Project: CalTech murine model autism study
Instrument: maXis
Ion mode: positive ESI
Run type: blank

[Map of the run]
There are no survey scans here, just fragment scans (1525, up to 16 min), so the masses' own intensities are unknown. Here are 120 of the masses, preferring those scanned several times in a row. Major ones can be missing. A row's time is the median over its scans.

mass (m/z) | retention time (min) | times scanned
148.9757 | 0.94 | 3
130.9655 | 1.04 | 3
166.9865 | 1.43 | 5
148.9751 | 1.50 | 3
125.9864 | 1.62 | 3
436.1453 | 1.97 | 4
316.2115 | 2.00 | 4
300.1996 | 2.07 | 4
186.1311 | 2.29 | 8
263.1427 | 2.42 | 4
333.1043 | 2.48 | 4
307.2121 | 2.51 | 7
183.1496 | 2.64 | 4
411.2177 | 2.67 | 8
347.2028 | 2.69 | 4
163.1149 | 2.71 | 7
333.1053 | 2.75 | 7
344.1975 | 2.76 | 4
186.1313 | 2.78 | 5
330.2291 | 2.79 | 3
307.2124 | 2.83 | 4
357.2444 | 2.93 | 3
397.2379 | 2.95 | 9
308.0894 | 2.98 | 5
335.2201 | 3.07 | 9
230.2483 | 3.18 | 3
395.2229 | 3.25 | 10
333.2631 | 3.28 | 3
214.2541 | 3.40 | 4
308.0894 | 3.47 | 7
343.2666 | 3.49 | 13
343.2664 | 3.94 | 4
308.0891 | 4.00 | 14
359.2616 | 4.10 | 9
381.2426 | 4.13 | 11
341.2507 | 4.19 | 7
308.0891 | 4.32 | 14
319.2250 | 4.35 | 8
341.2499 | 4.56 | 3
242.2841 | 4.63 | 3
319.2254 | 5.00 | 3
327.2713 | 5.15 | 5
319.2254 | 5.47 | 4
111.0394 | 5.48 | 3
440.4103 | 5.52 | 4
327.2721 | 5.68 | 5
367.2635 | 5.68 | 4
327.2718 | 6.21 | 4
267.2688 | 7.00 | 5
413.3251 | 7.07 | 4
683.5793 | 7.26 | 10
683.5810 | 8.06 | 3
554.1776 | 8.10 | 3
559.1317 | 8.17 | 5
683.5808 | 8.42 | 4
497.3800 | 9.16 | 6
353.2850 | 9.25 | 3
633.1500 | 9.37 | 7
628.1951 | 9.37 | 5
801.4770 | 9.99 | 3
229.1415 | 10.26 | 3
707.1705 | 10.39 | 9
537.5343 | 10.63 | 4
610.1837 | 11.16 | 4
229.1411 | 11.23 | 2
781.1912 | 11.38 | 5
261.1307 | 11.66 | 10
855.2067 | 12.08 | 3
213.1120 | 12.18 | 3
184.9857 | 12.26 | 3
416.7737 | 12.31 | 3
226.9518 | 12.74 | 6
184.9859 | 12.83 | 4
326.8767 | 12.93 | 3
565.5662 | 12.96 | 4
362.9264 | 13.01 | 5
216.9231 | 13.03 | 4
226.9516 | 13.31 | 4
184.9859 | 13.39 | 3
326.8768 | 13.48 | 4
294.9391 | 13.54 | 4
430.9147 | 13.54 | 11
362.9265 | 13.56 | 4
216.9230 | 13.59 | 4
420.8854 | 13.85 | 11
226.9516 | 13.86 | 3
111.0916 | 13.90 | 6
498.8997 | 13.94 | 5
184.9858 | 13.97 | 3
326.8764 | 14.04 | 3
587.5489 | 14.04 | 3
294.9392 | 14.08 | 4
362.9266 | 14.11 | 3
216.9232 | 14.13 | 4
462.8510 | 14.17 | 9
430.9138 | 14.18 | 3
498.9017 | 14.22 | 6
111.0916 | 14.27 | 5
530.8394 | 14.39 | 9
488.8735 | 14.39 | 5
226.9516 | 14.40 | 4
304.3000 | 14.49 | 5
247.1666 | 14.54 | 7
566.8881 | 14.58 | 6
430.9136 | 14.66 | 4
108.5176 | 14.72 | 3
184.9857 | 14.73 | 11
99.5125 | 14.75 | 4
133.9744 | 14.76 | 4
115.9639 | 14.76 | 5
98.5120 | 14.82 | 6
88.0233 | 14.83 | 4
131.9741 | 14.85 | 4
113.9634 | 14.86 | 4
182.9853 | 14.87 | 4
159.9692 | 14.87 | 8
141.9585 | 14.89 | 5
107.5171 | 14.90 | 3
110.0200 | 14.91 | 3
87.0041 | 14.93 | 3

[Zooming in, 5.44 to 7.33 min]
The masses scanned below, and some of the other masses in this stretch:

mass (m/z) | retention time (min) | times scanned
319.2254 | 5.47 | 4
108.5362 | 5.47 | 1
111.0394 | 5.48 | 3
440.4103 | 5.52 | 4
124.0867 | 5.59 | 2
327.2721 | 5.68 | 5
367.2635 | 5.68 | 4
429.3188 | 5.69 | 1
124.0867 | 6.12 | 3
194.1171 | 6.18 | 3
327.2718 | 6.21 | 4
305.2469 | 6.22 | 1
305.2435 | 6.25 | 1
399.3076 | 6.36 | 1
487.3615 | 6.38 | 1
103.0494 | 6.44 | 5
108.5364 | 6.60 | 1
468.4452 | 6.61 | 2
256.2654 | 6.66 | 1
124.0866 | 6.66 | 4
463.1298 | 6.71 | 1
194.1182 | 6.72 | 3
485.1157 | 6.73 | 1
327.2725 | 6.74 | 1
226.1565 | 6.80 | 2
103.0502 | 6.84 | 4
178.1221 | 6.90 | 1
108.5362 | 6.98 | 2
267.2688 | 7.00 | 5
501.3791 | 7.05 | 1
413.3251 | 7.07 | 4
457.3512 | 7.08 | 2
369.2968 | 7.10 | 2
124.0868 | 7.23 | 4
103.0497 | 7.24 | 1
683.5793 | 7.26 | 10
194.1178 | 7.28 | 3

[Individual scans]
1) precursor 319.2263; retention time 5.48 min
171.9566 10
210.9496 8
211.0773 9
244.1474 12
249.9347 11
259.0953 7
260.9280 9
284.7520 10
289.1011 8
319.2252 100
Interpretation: Best ion formula, uncertain: C20H31O3+.

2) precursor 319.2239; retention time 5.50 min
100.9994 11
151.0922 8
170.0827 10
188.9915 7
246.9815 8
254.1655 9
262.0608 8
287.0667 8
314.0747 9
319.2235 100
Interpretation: Best ion formula, uncertain: C20H31O3+. A better scan would help confirm this.

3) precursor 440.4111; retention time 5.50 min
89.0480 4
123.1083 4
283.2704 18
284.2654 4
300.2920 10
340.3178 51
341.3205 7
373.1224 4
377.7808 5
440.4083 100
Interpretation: Best ion formula, uncertain: C27H54NO3+. A better scan would help confirm this.
Peaks: 340.3178 C21H42NO2+; 440.4083 C27H54NO3+ precursor

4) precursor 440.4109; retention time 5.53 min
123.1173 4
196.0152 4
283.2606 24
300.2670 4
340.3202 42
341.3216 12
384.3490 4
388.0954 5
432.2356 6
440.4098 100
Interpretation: Best ion formula, uncertain: C27H54NO3+. A better scan would help confirm this.
Peaks: 123.1173 C9H15+; 283.2606 C18H35O2+; 340.3202 C21H42NO2+; 384.3490 C23H46NO3+ loss of C4H8; 440.4098 C27H54NO3+ precursor

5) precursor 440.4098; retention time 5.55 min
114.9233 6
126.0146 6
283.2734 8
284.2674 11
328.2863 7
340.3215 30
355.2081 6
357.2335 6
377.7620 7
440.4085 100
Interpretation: Best ion formula, uncertain: C27H54NO3+.

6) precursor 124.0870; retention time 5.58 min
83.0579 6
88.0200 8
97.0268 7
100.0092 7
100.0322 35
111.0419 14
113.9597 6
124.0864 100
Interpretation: Best ion formula, uncertain: C6H10N3+. A better scan would help confirm this.

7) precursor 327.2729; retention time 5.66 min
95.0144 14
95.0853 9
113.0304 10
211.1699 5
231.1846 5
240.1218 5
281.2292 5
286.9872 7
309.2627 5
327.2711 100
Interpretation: Precursor loses H2O to 309.2627, C2H6O to 281.2292. Low-mass fragments fit 95.0853 C7H11+. Formula: undetermined. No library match.

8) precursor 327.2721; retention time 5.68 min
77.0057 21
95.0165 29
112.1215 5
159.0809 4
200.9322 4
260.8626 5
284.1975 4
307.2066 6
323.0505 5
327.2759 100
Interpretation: Formula: undetermined. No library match.

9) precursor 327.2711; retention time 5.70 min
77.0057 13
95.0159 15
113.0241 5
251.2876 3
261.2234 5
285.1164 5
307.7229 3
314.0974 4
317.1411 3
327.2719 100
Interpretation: Low-mass fragments fit 113.0241 C5H5O3+. Formula: undetermined. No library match.

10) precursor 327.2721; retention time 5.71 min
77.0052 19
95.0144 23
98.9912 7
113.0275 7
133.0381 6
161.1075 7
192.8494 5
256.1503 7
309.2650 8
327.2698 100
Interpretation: Formula: undetermined. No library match.

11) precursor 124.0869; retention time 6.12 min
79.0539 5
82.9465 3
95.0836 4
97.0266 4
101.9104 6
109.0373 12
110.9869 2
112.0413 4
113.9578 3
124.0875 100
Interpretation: Best ion formula, uncertain: C6H10N3+.

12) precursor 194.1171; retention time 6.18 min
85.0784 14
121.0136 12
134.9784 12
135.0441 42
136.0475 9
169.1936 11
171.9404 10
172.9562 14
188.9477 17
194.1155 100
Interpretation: Best ion formula, uncertain: C11H16NO2+.

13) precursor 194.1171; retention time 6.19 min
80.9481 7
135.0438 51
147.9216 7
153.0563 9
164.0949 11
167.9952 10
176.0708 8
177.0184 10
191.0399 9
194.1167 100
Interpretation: Best ion formula, uncertain: C11H16NO2+.

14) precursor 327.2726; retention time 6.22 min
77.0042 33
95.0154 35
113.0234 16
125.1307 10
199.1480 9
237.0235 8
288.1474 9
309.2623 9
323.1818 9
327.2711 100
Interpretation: Precursor loses H2O to 309.2623. Low-mass fragments fit 113.0234 C5H5O3+. Formula: undetermined. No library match.

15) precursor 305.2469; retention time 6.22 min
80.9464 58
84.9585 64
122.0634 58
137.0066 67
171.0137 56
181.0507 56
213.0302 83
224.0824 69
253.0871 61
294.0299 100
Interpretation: Best ion formula, uncertain: C18H34NaO2+. Another ion of the same compound would help confirm this.

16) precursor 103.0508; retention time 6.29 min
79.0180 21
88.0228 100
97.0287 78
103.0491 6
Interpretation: Best ion formula, uncertain: C3H7N2O2+. Much of the strong signal is not assigned to this ion.

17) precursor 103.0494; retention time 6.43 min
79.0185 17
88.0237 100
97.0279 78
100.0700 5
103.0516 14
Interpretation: Best ion formula, uncertain: C3H7N2O2+. A better scan would help confirm this. Much of the strong signal is not assigned to this ion.

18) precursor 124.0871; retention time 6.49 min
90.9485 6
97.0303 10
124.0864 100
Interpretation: The ion is C6H10N3+. A better scan would help confirm this.

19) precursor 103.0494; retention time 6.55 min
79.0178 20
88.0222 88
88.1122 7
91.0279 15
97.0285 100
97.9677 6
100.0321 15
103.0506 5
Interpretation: Best ion formula, uncertain: C3H7N2O2+. A better scan would help confirm this. Much of the strong signal is not assigned to this ion.

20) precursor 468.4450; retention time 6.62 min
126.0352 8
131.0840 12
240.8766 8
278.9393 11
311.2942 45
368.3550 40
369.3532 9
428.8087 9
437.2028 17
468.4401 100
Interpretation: Best ion formula, uncertain: C29H58NO3+. A better scan would help confirm this.

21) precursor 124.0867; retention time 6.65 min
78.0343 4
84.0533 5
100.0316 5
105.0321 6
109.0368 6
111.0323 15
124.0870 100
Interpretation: Best ion formula, uncertain: C6H10N3+. A better scan would help confirm this.

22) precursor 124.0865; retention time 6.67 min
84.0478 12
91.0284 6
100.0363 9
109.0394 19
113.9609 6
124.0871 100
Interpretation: Best ion formula, uncertain: C6H10N3+. A better scan would help confirm this.

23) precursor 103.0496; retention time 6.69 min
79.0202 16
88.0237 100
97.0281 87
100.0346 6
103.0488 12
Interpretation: Best ion formula, uncertain: C3H7N2O2+. A better scan would help confirm this. Much of the strong signal is not assigned to this ion.

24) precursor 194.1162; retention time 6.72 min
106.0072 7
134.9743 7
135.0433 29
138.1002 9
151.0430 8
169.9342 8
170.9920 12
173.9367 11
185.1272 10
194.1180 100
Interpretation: Best ion formula, uncertain: C11H16NO2+. A better scan would help confirm this.

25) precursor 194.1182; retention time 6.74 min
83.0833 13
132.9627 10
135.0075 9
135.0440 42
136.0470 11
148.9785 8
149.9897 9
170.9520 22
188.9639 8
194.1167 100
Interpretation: Best ion formula, uncertain: C11H16NO2+. A better scan would help confirm this.

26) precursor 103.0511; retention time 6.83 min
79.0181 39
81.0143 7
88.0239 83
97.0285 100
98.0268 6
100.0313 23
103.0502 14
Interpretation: Best ion formula, uncertain: C3H7N2O2+. Much of the strong signal is not assigned to this ion.

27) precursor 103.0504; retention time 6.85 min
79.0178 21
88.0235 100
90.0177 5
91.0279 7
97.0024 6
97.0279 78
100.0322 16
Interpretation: Best ion formula, uncertain: C3H7N2O2+. Much of the strong signal is not assigned to this ion.

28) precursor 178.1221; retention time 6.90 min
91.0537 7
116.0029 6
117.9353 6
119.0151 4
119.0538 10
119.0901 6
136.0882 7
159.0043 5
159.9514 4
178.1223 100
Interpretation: Best ion formula, uncertain: C11H16NO+.

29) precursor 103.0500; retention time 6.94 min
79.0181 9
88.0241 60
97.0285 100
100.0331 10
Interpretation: Best ion formula, uncertain: C3H7N2O2+. A better scan would help confirm this. Much of the strong signal is not assigned to this ion.

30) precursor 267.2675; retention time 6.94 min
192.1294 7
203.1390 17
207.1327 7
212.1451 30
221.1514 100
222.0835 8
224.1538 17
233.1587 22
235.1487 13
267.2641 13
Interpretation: Best ion formula, uncertain: C18H35O+. Much of the strong signal is not assigned to this ion.

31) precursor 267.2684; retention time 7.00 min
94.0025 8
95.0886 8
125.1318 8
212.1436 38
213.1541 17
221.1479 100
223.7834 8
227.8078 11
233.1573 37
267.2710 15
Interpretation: Best ion formula, uncertain: C18H35O+. This spectrum alone may not be enough to confirm it. Much of the strong signal is not assigned to this ion.

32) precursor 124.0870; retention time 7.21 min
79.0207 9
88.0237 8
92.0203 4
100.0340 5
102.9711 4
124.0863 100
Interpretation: Best ion formula, uncertain: C6H10N3+. A better scan would help confirm this.

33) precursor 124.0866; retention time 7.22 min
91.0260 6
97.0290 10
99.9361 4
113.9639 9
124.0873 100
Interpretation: Best ion formula, uncertain: C6H10N3+.

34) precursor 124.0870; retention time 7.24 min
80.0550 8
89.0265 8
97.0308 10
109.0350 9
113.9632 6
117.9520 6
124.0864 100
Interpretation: Best ion formula, uncertain: C6H10N3+.

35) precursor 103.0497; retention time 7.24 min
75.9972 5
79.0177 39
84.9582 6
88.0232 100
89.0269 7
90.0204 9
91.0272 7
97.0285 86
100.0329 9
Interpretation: Best ion formula, uncertain: C3H7N2O2+. A better scan would help confirm this. Much of the strong signal is not assigned to this ion.

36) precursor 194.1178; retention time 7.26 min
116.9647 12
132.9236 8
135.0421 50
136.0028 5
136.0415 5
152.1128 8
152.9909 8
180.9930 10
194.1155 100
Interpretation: Best ion formula, uncertain: C11H16NO2+. A better scan would help confirm this.

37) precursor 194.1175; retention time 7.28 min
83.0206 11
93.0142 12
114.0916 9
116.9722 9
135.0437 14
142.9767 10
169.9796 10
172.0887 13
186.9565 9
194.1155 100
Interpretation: Best ion formula, uncertain: C11H16NO2+.

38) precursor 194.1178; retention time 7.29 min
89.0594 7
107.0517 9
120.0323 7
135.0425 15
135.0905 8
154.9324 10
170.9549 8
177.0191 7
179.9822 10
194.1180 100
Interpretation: Best ion formula, uncertain: C11H16NO2+.

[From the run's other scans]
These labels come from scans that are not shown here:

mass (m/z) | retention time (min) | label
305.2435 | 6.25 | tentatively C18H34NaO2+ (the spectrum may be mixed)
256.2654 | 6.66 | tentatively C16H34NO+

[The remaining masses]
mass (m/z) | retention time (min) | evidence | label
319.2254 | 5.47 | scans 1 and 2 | tentatively C20H31O3+
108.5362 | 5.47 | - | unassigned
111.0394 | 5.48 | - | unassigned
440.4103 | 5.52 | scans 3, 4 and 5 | tentatively C27H54NO3+
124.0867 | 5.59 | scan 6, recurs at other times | tentatively C6H10N3+ (perhaps background, or a peak's tail)
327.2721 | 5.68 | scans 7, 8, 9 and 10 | unassigned
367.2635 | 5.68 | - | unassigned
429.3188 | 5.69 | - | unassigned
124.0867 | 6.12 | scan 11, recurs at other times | tentatively C6H10N3+ (perhaps background, or a peak's tail)
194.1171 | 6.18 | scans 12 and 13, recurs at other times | tentatively C11H16NO2+ (perhaps background, or a peak's tail)
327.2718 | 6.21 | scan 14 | unassigned
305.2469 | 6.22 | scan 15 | tentatively C18H34NaO2+
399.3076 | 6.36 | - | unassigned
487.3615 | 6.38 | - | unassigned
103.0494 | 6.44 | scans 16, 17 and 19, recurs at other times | tentatively C3H7N2O2+ (the spectrum may be mixed) (perhaps background, or a peak's tail)
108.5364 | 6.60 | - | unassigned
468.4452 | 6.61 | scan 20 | tentatively C29H58NO3+
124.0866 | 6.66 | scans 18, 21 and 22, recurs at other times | probably C6H10N3+ (perhaps background, or a peak's tail)
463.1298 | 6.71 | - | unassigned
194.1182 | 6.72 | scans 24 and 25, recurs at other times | tentatively C11H16NO2+ (perhaps background, or a peak's tail)
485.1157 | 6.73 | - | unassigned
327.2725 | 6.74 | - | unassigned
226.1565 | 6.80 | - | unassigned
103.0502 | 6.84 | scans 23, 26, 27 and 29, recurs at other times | tentatively C3H7N2O2+ (the spectrum may be mixed) (perhaps background, or a peak's tail)
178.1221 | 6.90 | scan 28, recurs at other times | tentatively C11H16NO+ (perhaps background, or a peak's tail)
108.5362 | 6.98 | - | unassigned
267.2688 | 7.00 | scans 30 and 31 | tentatively C18H35O+ (the spectrum may be mixed)
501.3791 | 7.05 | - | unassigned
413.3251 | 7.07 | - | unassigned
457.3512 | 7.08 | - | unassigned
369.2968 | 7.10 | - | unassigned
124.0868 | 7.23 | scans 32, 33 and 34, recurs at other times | tentatively C6H10N3+ (perhaps background, or a peak's tail)
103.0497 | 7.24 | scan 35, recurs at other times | tentatively C3H7N2O2+ (the spectrum may be mixed) (perhaps background, or a peak's tail)
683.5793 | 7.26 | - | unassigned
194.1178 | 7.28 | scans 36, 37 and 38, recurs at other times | tentatively C11H16NO2+ (perhaps background, or a peak's tail)